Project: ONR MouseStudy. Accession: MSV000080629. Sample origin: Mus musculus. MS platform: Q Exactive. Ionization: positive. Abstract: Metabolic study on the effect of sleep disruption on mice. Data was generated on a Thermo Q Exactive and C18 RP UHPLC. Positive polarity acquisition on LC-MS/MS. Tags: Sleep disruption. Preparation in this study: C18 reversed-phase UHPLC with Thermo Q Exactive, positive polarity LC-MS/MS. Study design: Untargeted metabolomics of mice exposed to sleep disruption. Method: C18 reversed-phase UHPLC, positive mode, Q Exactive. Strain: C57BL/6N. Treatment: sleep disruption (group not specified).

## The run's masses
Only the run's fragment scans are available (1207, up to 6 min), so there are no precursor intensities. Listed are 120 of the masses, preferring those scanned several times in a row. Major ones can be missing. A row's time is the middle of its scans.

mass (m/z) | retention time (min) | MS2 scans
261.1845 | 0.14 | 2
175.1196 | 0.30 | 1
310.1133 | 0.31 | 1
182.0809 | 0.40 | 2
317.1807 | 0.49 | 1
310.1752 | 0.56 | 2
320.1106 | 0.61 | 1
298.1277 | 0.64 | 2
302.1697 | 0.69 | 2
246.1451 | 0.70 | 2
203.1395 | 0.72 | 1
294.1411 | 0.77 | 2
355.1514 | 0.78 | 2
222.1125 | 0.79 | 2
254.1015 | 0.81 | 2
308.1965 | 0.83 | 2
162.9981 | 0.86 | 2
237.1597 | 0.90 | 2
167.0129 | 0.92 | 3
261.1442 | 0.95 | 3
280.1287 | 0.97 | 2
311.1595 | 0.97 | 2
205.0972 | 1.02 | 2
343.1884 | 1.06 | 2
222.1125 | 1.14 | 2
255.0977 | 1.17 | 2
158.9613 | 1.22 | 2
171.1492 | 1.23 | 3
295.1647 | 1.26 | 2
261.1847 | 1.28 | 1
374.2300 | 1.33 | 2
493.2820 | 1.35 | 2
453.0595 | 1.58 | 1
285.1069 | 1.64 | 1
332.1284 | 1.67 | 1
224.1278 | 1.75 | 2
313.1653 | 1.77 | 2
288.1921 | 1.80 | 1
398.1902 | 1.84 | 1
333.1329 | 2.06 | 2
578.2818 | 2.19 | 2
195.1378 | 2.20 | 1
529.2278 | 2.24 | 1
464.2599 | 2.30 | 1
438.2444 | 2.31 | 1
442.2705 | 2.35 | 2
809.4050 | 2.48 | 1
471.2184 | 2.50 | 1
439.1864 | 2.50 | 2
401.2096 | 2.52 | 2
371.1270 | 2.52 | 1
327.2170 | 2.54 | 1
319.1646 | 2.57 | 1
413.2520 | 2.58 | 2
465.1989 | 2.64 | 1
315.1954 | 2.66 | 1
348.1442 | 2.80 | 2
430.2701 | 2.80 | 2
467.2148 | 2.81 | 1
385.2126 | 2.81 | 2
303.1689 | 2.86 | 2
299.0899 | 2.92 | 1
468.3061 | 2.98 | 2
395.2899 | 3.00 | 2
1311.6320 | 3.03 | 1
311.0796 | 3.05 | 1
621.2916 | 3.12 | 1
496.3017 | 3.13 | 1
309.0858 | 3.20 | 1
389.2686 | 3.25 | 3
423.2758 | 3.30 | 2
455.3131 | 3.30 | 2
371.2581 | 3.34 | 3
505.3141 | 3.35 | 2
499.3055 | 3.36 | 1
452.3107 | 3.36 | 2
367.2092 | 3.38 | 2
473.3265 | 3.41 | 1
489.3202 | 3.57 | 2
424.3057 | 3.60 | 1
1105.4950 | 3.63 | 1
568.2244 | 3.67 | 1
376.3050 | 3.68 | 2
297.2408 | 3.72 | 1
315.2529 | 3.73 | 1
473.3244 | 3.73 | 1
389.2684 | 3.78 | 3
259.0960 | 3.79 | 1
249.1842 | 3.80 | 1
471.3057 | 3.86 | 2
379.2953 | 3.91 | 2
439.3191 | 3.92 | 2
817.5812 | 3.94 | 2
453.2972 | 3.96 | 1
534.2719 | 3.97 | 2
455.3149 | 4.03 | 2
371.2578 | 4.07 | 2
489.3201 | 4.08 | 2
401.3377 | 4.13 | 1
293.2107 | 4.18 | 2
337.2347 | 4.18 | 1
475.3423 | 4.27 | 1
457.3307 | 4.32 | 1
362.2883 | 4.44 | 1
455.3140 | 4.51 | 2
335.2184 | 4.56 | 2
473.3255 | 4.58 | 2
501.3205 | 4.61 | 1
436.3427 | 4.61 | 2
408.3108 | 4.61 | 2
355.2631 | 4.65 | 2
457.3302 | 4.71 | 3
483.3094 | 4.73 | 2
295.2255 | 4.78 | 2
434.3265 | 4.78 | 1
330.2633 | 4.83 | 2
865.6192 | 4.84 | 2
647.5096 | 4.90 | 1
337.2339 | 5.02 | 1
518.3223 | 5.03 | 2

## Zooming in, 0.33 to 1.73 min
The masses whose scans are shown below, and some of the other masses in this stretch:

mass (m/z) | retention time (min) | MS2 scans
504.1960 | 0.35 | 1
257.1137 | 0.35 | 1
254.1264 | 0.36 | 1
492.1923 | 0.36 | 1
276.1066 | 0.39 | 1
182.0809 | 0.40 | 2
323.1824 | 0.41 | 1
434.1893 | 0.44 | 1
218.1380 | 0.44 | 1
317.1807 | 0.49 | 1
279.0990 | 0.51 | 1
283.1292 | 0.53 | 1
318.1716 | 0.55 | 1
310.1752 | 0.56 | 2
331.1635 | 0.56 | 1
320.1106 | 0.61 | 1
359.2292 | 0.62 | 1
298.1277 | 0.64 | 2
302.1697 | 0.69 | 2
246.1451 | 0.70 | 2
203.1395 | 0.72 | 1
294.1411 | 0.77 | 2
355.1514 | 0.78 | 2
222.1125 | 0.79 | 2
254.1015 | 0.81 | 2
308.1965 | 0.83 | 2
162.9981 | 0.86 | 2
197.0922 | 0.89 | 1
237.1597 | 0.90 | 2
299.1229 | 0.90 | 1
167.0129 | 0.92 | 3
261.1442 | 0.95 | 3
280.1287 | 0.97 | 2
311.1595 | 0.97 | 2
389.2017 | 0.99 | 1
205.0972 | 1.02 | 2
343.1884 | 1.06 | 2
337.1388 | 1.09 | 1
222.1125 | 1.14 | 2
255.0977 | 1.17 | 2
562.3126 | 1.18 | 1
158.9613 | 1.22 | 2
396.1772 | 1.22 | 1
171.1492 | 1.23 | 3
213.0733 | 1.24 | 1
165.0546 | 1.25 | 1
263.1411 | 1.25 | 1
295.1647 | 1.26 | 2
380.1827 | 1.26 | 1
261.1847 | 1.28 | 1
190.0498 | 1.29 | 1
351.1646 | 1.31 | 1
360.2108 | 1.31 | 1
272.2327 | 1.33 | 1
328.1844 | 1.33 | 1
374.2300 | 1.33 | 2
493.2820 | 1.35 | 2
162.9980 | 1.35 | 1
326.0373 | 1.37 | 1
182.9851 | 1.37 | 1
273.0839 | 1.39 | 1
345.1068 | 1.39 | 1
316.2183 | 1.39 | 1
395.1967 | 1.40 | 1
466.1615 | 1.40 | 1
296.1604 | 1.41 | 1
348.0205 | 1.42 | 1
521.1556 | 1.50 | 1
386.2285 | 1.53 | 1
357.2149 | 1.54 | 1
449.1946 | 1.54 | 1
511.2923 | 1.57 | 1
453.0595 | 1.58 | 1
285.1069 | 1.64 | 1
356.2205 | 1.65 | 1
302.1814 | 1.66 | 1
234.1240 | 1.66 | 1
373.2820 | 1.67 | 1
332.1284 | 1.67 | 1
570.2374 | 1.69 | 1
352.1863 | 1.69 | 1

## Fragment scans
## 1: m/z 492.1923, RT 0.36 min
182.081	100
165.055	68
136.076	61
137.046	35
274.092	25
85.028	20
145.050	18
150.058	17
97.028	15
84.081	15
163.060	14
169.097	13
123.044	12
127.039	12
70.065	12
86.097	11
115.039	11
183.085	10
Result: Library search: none. No formula scored well. Low-mass fragments fit 115.039 C5H7O3+, 86.097 C5H12N+, 85.028 C4H5O2+, 84.081 C5H10N+, 70.065 C4H8N+.

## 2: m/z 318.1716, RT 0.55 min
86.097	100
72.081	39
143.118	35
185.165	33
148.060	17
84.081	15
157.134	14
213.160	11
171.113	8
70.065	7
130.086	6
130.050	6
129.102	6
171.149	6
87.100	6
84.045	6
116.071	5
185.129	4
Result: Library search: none. No formula scored well. Low-mass fragments fit 130.050 C5H8NO3+, 86.097 C5H12N+, 84.081 C5H10N+, 84.045 C4H6NO+, 72.081 C4H10N+, 70.065 C4H8N+. Commonly read as 86.097 (leucine or isoleucine immonium), though other structures fit.

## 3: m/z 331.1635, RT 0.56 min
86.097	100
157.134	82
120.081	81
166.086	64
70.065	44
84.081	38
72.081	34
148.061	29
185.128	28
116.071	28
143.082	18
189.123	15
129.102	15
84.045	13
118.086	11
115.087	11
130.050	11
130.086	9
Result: Tentative composition C18H23N2O4+. Confidence 0.68. Likely class: Carboxylic acids and derivatives.
Peaks:
70.065 C4H8N+
72.081 C4H10N+
84.045 C4H6NO+
84.081 C5H10N+
86.097 C5H12N+
115.087 C5H11N2O+
116.071 C5H10NO2+
118.086 C5H12NO2+
120.081 C8H10N+
129.102 C6H13N2O+
130.050 C5H8NO3+
130.086 C6H12NO2+
143.082 C6H11N2O2+ (C12H12O2 lost)
148.061 C5H10NO4+ (C13H13N lost)
157.134 C8H17N2O+ (C10H6O3 lost)
166.086 C9H12NO2+ (C9H11NO2 lost)
185.128 C9H17N2O2+ (C9H6O2 lost)
189.123 C8H17N2O3+ (C10H6O lost)

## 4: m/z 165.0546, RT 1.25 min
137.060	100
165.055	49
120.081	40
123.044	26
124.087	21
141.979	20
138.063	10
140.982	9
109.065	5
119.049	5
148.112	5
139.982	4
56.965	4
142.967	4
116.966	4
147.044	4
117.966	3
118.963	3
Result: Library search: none. No formula scored well. Losses from the precursor: CO to 137.060, C2H2O to 123.044.

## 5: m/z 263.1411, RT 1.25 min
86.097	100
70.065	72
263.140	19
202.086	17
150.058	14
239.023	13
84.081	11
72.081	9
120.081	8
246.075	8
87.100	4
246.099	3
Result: [M+H]+ of C11H22N2O3S; probably Leu-met, CSCCC(NC(=O)C(N)CC(C)C)C(=O)O or a near isomer. Confidence 0.74. Likely class: Carboxylic acids and derivatives.
Peaks:
70.065 C4H8N+ (C7H15NO3S lost)
72.081 C4H10N+ (C7H13NO3S lost)
84.081 C5H10N+ (C6H13NO3S lost)
86.097 C5H12N+ (C6H11NO3S lost)
120.081 C8H10N+
150.058 C5H12NO2S+ (C6H11NO lost)
263.140 precursor
Candidates for C11H22N2O3S [M+H]+, with the chance of each:
Leu-met, CSCCC(NC(=O)C(N)CC(C)C)C(=O)O: 28%
H-Ile-Met-OH, CCC(C)C(N)C(=O)NC(CCSC)C(=O)O: 6%
not listed: 66%

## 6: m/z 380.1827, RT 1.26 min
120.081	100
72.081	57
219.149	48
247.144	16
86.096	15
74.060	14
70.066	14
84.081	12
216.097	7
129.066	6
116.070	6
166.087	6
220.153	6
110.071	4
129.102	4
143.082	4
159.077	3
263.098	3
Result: Tentatively Val-Phe-Asp, CC(C)C(N)C(=O)NC(Cc1ccccc1)C(=O)NC(CC(=O)O)C(=O)O or a related isomer (C18H25N3O6, [M+H]+). Confidence 0.61.
Peaks:
70.066 C4H8N+
72.081 C4H10N+
74.060 C3H8NO+
84.081 C5H10N+
86.096 C5H12N+
110.071 C5H8N3+
116.070 C5H10NO2+
120.081 C8H10N+
129.066 C5H9N2O2+
166.087 C9H12NO2+
216.097 C8H14N3O4+ (C10H12O2 lost)
219.149 C13H19N2O+ (C5H7NO5 lost)
247.144 C14H19N2O2+ (C4H7NO4 lost)

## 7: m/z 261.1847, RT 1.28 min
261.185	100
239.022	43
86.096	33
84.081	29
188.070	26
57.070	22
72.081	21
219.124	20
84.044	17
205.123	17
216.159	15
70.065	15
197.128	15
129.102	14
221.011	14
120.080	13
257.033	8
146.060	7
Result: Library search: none. No formula scored well. Losses from the precursor: C4H8 to 205.123. Low-mass fragments fit 86.096 C5H12N+, 84.081 C5H10N+, 72.081 C4H10N+, 70.065 C4H8N+, 57.070 C4H9+. Commonly read as 86.096 (leucine or isoleucine immonium), 84.081 (lysine or pipecolate immonium), 70.065 (proline immonium), though other structures fit.

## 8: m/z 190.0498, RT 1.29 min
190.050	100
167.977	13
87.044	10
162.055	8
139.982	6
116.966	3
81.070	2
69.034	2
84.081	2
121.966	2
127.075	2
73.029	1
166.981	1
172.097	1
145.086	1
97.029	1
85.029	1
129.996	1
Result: Likely formula C10H7NO3 ([M+H]+, ion C10H8NO3+).

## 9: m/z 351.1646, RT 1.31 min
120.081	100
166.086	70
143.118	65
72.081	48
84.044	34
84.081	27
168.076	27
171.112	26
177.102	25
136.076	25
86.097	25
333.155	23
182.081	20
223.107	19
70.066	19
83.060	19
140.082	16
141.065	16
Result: [M+H]+ of C16H22N4O5; probably Gln-Gly-Phe, NC(=O)CCC(N)C(=O)NCC(=O)NC(Cc1ccccc1)C(=O)O or a near isomer. Confidence 0.74. Likely class: Polypeptides.
Peaks:
70.066 C4H8N+
72.081 C4H10N+
83.060 C4H7N2+
84.044 C4H6NO+
84.081 C5H10N+
86.097 C5H12N+
120.081 C8H10N+
136.076 C8H10NO+
140.082 C6H10N3O+
141.065 C6H9N2O2+
143.118 C7H15N2O+
166.086 C9H12NO2+ (C7H11N3O3 lost)
168.076 C7H10N3O2+ (C9H13NO3 lost)
171.112 C8H15N2O2+ (C8H8N2O3 lost)
177.102 C10H13N2O+ (C6H10N2O4 lost)
182.081 C9H12NO3+ (C7H11N3O2 lost)
223.107 C11H15N2O3+ (C5H8N2O2 lost)
333.155 C16H21N4O4+ (H2O lost)

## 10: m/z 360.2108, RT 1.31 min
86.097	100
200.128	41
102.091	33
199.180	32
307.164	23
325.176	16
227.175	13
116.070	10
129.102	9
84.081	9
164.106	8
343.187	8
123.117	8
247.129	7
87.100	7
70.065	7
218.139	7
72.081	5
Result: Tentatively Leu-Ile-Asp, CCC(C)C(NC(=O)C(N)CC(C)C)C(=O)NC(CC(=O)O)C(=O)O or a related isomer (C16H29N3O6, [M+H]+). Confidence 0.51.
Peaks:
70.065 C4H8N+
72.081 C4H10N+
84.081 C5H10N+
86.097 C5H12N+
102.091 C5H12NO+
116.070 C5H10NO2+
123.117 C9H15+
129.102 C6H13N2O+
164.106 C10H14NO+ (C6H16N2O5 lost)
199.180 C11H23N2O+ (C5H7NO5 lost)
200.128 C10H18NO3+ (C6H12N2O3 lost)
218.139 C10H20NO4+ (C6H10N2O2 lost)
227.175 C12H23N2O2+ (C4H7NO4 lost)
247.129 C10H19N2O5+ (C6H11NO lost)
307.164 C16H23N2O4+ (2 H2O + NH3 lost)
325.176 C16H25N2O5+ (H2O + NH3 lost)
343.187 C16H27N2O6+ (NH3 lost)

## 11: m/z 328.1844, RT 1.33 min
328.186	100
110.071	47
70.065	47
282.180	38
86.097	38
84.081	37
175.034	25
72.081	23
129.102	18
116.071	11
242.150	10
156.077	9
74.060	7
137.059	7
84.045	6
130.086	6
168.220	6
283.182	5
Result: Likely formula C15H25N3O5 ([M+H]+, ion C15H26N3O5+). Confidence 0.86.
Peaks:
70.065 C4H8N+
72.081 C4H10N+
74.060 C3H8NO+
84.045 C4H6NO+
84.081 C5H10N+
86.097 C5H12N+
110.071 C5H8N3+
116.071 C5H10NO2+
129.102 C6H13N2O+ (C9H13NO4 lost)
130.086 C6H12NO2+ (C9H14N2O3 lost)
137.059 C8H9O2+ (C7H17N3O3 lost)
156.077 C6H10N3O2+ (C9H16O3 lost)
175.034 C5H7N2O5+ (C10H19N lost)
242.150 C11H20N3O3+ (C4H6O2 lost)
282.180 C14H24N3O3+ (CH2O2 lost)
328.186 precursor
Candidates for C15H25N3O5 [M+H]+, with the chance of each:
O=C(CCCCCCC(O)CO)NC(Cc1cnc[nH]1)C(=O)O (in silico): 11%
not listed: 89%

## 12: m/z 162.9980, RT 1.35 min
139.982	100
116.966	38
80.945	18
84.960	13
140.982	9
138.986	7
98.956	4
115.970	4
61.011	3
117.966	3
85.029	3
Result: Reads as inorganic or metal-containing ion. Confidence 0.80.

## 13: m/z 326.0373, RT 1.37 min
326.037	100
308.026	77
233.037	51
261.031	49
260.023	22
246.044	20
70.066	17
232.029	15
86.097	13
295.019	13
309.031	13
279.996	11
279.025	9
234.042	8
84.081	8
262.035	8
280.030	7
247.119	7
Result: [M+H]+ of C11H11N5O3S2, probably Urothion, CSc1c(C(O)CO)sc2nc3nc(N)[nH]c(=O)c3nc12. Confidence 0.77. Likely class: Pteridines and derivatives.
Peaks:
70.066 C4H8N+
232.029 C9H6N5OS+ (C2H6O2S lost)
246.044 C10H8N5OS+ (CH4O2S lost)
260.023 C10H6N5O2S+
261.031 C10H7N5O2S+•
279.025 C10H9N5OS2+•
279.996 C9H6N5O2S2+ (C2H6O lost)
295.019 C10H9N5O2S2+•
308.026 C11H10N5O2S2+ (H2O lost)
326.037 precursor
Candidates for C11H11N5O3S2 [M+H]+, with the chance of each:
Urothion, CSc1c(C(O)CO)sc2nc3nc(N)[nH]c(=O)c3nc12: 77%
not listed: 23%

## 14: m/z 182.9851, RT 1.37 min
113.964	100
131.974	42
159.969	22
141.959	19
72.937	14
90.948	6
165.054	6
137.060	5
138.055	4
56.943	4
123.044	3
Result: Reads as inorganic or metal-containing ion. Confidence 0.80.

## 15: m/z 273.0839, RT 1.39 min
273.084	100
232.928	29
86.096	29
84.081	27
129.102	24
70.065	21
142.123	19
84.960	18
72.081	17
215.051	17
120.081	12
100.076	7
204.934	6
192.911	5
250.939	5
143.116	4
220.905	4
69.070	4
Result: Composition C12H14N2NaO4+; not identified further. Another ion of the same compound would help confirm this.

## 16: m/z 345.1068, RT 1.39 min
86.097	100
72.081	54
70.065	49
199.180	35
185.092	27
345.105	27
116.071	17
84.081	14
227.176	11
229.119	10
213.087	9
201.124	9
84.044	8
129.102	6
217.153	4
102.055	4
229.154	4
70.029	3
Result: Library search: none. No formula scored well. Low-mass fragments fit 116.071 C5H10NO2+, 86.097 C5H12N+, 84.081 C5H10N+, 84.044 C4H6NO+, 72.081 C4H10N+, 70.065 C4H8N+. Commonly read as 86.097 (leucine or isoleucine immonium), 70.065 (proline immonium), though other structures fit.

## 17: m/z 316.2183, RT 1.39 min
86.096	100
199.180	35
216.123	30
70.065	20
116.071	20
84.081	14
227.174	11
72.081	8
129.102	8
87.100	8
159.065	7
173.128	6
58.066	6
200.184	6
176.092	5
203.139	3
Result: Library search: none. No formula scored well. Low-mass fragments fit 116.071 C5H10NO2+, 86.096 C5H12N+, 84.081 C5H10N+, 72.081 C4H10N+, 70.065 C4H8N+, 58.066 C3H8N+. Commonly read as 86.096 (leucine or isoleucine immonium), 70.065 (proline immonium), though other structures fit.

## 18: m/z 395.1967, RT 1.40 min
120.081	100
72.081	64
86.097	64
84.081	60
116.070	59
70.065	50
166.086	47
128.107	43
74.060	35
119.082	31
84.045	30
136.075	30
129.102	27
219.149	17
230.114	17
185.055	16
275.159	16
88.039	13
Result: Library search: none. Tentative formulas, best first: C23H27N2O4+ 0.48. Low-mass fragments fit 120.081 C8H10N+, 116.070 C5H10NO2+, 88.039 C3H6NO2+, 86.097 C5H12N+, 84.081 C5H10N+, 84.045 C4H6NO+, 74.060 C3H8NO+, 72.081 C4H10N+, 70.065 C4H8N+. Commonly read as 120.081 (phenylalanine immonium), 86.097 (leucine or isoleucine immonium), 84.081 (lysine or pipecolate immonium), though other structures fit.

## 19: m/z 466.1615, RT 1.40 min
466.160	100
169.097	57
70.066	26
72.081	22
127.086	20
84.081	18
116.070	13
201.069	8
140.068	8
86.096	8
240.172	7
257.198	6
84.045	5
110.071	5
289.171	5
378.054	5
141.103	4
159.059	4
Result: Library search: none. No formula scored well. Low-mass fragments fit 141.103 C7H13N2O+, 116.070 C5H10NO2+, 86.096 C5H12N+, 84.081 C5H10N+, 84.045 C4H6NO+, 72.081 C4H10N+, 70.066 C4H8N+. Commonly read as 84.081 (lysine or pipecolate immonium), 70.066 (proline immonium), though other structures fit.

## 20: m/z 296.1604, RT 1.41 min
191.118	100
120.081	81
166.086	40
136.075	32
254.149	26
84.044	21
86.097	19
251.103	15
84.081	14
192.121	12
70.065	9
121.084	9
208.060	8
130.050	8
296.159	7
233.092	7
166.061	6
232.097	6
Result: Likely formula C14H18N2O4 ([M+NH4]+, ion C14H22N3O4+). Confidence 0.85.
Peaks:
70.065 C4H8N+
84.044 C4H6NO+
84.081 C5H10N+
86.097 C5H12N+
120.081 C8H10N+ (C6H12N2O4 lost)
130.050 C5H8NO3+ (C9H14N2O lost)
136.075 C8H10NO+ (C6H12N2O3 lost)
166.061 C7H8N3O2+ (C7H14O2 lost)
166.086 C9H12NO2+ (C5H10N2O2 lost)
191.118 C11H15N2O+ (C3H7NO3 lost)
208.060 C10H10NO4+ (C4H12N2 lost)
232.097 C13H14NO3+
233.092 C12H13N2O3+
251.103 C12H15N2O4+ (C2H7N lost)
254.149 C12H20N3O3+ (C2H2O lost)
296.159 precursor
Candidates for C14H18N2O4 [M+NH4]+, with the chance of each:
2-(2-acetamidopropanoylamino)-3-phenylpropanoic acid, CC(=O)NC(C)C(=O)NC(Cc1ccccc1)C(=O)O: 10%
not listed: 90%

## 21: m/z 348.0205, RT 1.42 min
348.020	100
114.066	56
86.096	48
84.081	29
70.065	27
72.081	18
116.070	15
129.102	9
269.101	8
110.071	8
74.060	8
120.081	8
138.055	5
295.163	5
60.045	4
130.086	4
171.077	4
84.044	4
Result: Comes out with scan 13, and together they fit one molecule, C11H11N5O3S2, as [M+H]+ there and [M+Na]+ here. So this ion is probably C11H11N5NaO3S2+.

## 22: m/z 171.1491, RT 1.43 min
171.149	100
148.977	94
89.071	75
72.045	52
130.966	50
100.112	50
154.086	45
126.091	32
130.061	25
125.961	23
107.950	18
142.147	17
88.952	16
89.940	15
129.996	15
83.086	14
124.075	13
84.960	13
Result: Likely formula C9H18N2O ([M+H]+, ion C9H19N2O+).

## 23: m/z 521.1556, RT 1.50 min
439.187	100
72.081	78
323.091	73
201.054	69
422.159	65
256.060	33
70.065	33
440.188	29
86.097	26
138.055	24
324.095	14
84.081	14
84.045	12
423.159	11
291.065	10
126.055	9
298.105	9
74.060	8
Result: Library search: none. No formula scored well. Low-mass fragments fit 86.097 C5H12N+, 84.081 C5H10N+, 84.045 C4H6NO+, 74.060 C3H8NO+, 72.081 C4H10N+, 70.065 C4H8N+. Commonly read as 86.097 (leucine or isoleucine immonium), 70.065 (proline immonium), though other structures fit.

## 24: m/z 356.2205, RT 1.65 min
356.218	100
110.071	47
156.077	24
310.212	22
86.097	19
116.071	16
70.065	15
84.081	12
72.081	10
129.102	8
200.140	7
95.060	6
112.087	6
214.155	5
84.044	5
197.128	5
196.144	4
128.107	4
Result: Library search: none. No formula scored well. Low-mass fragments fit 116.071 C5H10NO2+, 95.060 C5H7N2+, 86.097 C5H12N+, 84.081 C5H10N+, 84.044 C4H6NO+, 72.081 C4H10N+, 70.065 C4H8N+. Commonly read as 86.097 (leucine or isoleucine immonium), 84.081 (lysine or pipecolate immonium), 70.065 (proline immonium), though other structures fit.

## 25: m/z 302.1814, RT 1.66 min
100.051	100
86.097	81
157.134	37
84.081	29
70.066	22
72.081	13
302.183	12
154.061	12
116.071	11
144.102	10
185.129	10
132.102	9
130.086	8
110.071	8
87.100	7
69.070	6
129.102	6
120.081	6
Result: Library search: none. No formula scored well. Low-mass fragments fit 86.097 C5H12N+, 84.081 C5H10N+, 72.081 C4H10N+, 70.066 C4H8N+, 69.070 C5H9+. Commonly read as 86.097 (leucine or isoleucine immonium), 84.081 (lysine or pipecolate immonium), 70.066 (proline immonium), though other structures fit.

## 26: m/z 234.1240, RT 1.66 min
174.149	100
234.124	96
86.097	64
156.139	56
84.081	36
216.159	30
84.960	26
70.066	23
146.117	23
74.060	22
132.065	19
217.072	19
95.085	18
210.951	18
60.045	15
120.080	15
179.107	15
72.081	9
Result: Tentative composition C12H16N3O2+. A better scan would help confirm this.

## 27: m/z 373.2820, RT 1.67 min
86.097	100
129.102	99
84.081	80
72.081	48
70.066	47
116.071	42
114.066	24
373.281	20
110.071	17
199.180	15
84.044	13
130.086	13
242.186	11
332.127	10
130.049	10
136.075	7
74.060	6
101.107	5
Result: Tentatively Lys-Ile-Leu, CCC(C)C(NC(=O)C(N)CCCCN)C(=O)NC(CC(C)C)C(=O)O or a related isomer (C18H36N4O4, [M+H]+). Confidence 0.52.
Peaks:
70.066 C4H8N+
72.081 C4H10N+
74.060 C3H8NO+
84.044 C4H6NO+
84.081 C5H10N+
86.097 C5H12N+
101.107 C5H13N2+
110.071 C5H8N3+
114.066 C4H8N3O+
116.071 C5H10NO2+
129.102 C6H13N2O+
130.049 C5H8NO3+
130.086 C6H12NO2+
136.075 C8H10NO+
199.180 C11H23N2O+ (C7H14N2O3 lost)
242.186 C12H24N3O2+ (C6H13NO2 lost)
373.281 precursor

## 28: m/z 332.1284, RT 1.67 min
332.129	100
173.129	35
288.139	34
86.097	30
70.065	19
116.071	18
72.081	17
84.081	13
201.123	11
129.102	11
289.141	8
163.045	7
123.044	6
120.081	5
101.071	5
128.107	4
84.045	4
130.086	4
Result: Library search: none. No formula scored well. Losses from the precursor: CO2 to 288.139. Low-mass fragments fit 120.081 C8H10N+, 116.071 C5H10NO2+, 101.071 C4H9N2O+, 86.097 C5H12N+, 84.081 C5H10N+, 84.045 C4H6NO+, 72.081 C4H10N+, 70.065 C4H8N+. Commonly read as 86.097 (leucine or isoleucine immonium), 84.081 (lysine or pipecolate immonium), 70.065 (proline immonium), though other structures fit.

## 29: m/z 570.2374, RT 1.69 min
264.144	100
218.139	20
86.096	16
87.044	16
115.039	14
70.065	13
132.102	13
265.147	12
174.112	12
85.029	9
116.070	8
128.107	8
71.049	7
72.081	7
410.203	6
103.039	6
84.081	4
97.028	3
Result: Likely formula C23H39NO15 ([M+H]+, ion C23H40NO15+). Confidence 0.85.
Peaks:
70.065 C4H8N+
71.049 C4H7O+
72.081 C4H10N+
85.029 C4H5O2+
86.096 C5H12N+
87.044 C4H7O2+
103.039 C4H7O3+
115.039 C5H7O3+
116.070 C5H10NO2+
128.107 C7H14NO+
132.102 C6H14NO2+
174.112 C8H16NO3+
218.139 C10H20NO4+
264.144 C11H22NO6+
410.203 C17H32NO10+ (C6H8O5 lost)

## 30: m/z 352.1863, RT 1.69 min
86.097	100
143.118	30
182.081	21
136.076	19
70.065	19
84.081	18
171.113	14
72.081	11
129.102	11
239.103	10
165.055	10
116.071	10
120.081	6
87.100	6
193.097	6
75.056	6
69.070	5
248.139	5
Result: Likely formula C17H25N3O5 ([M+H]+, ion C17H26N3O5+). Confidence 0.99.
Peaks:
69.070 C5H9+
70.065 C4H8N+
72.081 C4H10N+
75.056 C2H7N2O+
84.081 C5H10N+
86.097 C5H12N+
116.071 C5H10NO2+
120.081 C8H10N+
129.102 C6H13N2O+
136.076 C8H10NO+
143.118 C7H15N2O+
165.055 C9H9O3+ (C8H17N3O2 lost)
171.113 C8H15N2O2+ (C9H11NO3 lost)
182.081 C9H12NO3+ (C8H14N2O2 lost)
193.097 C10H13N2O2+ (C7H13NO3 lost)
239.103 C11H15N2O4+ (C6H11NO lost)
248.139 C13H18N3O2+ (C4H8O3 lost)
Candidates for C17H25N3O5 [M+H]+, with the chance of each:
Gly-Leu-Tyr, CC(C)CC(NC(=O)CN)C(=O)NC(Cc1ccc(O)cc1)C(=O)O: 7%
Gly-Ile-Tyr, CCC(C)C(NC(=O)CN)C(=O)NC(Cc1ccc(O)cc1)C(=O)O: 6%
Ile-Gly-Tyr, CCC(C)C(N)C(=O)NCC(=O)NC(Cc1ccc(O)cc1)C(=O)O: 6%
Leu-Gly-Tyr, CC(C)CC(N)C(=O)NCC(=O)NC(Cc1ccc(O)cc1)C(=O)O: 5%
not listed: 76%

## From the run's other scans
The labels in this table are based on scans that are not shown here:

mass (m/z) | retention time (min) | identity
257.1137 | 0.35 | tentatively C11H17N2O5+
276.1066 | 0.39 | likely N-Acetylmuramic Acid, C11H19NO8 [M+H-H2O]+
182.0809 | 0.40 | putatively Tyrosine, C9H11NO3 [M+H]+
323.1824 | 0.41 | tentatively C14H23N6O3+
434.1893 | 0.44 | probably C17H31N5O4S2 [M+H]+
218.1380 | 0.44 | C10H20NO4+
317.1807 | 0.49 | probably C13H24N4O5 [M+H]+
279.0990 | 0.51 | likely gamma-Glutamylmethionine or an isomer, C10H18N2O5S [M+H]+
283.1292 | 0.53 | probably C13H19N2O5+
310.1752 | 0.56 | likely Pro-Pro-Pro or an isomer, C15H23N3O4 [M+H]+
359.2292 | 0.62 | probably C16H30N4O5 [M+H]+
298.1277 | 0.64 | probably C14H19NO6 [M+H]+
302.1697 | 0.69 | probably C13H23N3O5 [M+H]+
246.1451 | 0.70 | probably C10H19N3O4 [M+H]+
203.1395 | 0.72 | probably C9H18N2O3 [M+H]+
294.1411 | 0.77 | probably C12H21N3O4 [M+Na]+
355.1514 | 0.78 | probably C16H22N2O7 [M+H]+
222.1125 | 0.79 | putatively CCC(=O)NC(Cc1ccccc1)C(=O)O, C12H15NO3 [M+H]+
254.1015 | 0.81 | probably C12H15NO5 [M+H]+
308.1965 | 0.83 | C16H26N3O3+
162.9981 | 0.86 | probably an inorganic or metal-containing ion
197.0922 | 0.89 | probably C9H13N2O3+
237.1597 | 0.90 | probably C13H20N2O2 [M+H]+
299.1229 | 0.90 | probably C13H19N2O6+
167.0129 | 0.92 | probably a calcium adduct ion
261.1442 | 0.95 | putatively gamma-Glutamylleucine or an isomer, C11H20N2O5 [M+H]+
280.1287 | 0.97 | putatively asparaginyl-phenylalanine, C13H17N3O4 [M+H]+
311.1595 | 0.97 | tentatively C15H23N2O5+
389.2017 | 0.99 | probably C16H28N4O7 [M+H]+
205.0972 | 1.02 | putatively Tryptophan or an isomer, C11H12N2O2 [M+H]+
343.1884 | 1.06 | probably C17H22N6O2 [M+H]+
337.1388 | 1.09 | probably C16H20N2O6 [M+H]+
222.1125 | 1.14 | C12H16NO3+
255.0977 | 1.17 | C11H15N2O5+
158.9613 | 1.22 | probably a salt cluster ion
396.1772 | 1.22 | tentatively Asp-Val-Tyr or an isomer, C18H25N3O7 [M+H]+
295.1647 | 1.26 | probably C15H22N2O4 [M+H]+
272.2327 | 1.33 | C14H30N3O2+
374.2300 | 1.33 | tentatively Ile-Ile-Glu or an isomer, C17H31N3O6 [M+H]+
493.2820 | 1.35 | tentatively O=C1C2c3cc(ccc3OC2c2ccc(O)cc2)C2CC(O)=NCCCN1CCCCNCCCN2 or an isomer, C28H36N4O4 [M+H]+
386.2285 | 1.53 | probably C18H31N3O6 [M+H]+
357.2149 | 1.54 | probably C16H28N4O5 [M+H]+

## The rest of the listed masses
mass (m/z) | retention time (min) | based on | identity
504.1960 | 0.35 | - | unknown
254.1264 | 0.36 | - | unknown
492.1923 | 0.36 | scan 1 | unknown
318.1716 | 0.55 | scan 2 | unknown
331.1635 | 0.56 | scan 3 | tentatively C18H23N2O4+
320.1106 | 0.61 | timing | probably [M+Na]+ of the molecule that gives 298.1277 (C14H19NO6)
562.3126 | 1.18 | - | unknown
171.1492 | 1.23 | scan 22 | probably C9H18N2O [M+H]+
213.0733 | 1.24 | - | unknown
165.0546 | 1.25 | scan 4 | unknown
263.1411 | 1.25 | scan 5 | likely Leu-met or an isomer, C11H22N2O3S [M+H]+
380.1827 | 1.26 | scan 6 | tentatively Val-Phe-Asp or an isomer, C18H25N3O6 [M+H]+
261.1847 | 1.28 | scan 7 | unknown
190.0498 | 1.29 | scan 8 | probably C10H7NO3 [M+H]+
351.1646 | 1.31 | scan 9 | likely Gln-Gly-Phe or an isomer, C16H22N4O5 [M+H]+
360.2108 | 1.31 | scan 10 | tentatively Leu-Ile-Asp or an isomer, C16H29N3O6 [M+H]+
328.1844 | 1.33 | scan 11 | probably C15H25N3O5 [M+H]+
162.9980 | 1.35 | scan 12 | probably an inorganic or metal-containing ion
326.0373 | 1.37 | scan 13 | likely Urothion, C11H11N5O3S2 [M+H]+
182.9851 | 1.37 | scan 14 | probably an inorganic or metal-containing ion
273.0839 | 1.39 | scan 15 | probably C12H14N2NaO4+
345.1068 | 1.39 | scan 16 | unknown
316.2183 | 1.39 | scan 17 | unknown
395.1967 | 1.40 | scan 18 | unknown
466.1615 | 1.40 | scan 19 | unknown
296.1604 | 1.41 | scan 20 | probably C14H18N2O4 [M+NH4]+
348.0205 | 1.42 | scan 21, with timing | probably [M+Na]+ of the molecule that gives 326.0373 (likely Urothion)
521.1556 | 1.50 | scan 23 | unknown
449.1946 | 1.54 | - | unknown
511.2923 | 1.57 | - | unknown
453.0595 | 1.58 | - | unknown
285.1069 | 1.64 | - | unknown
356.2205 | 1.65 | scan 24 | unknown
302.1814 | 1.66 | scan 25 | unknown
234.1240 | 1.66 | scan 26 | tentatively C12H16N3O2+
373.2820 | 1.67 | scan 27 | tentatively Lys-Ile-Leu or an isomer, C18H36N4O4 [M+H]+
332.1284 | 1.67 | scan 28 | unknown
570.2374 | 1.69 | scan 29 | probably C23H39NO15 [M+H]+
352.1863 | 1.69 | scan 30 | probably C17H25N3O5 [M+H]+

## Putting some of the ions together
- At 0.64 min, 2 masses probably come from one molecule, C14H19NO6: 298.1277 [M+H]+ and 320.1106 [M+Na]+.
- At 1.37 min, 2 masses probably come from one molecule, likely Urothion (C11H11N5O3S2): 326.0373 [M+H]+ and 348.0205 [M+Na]+.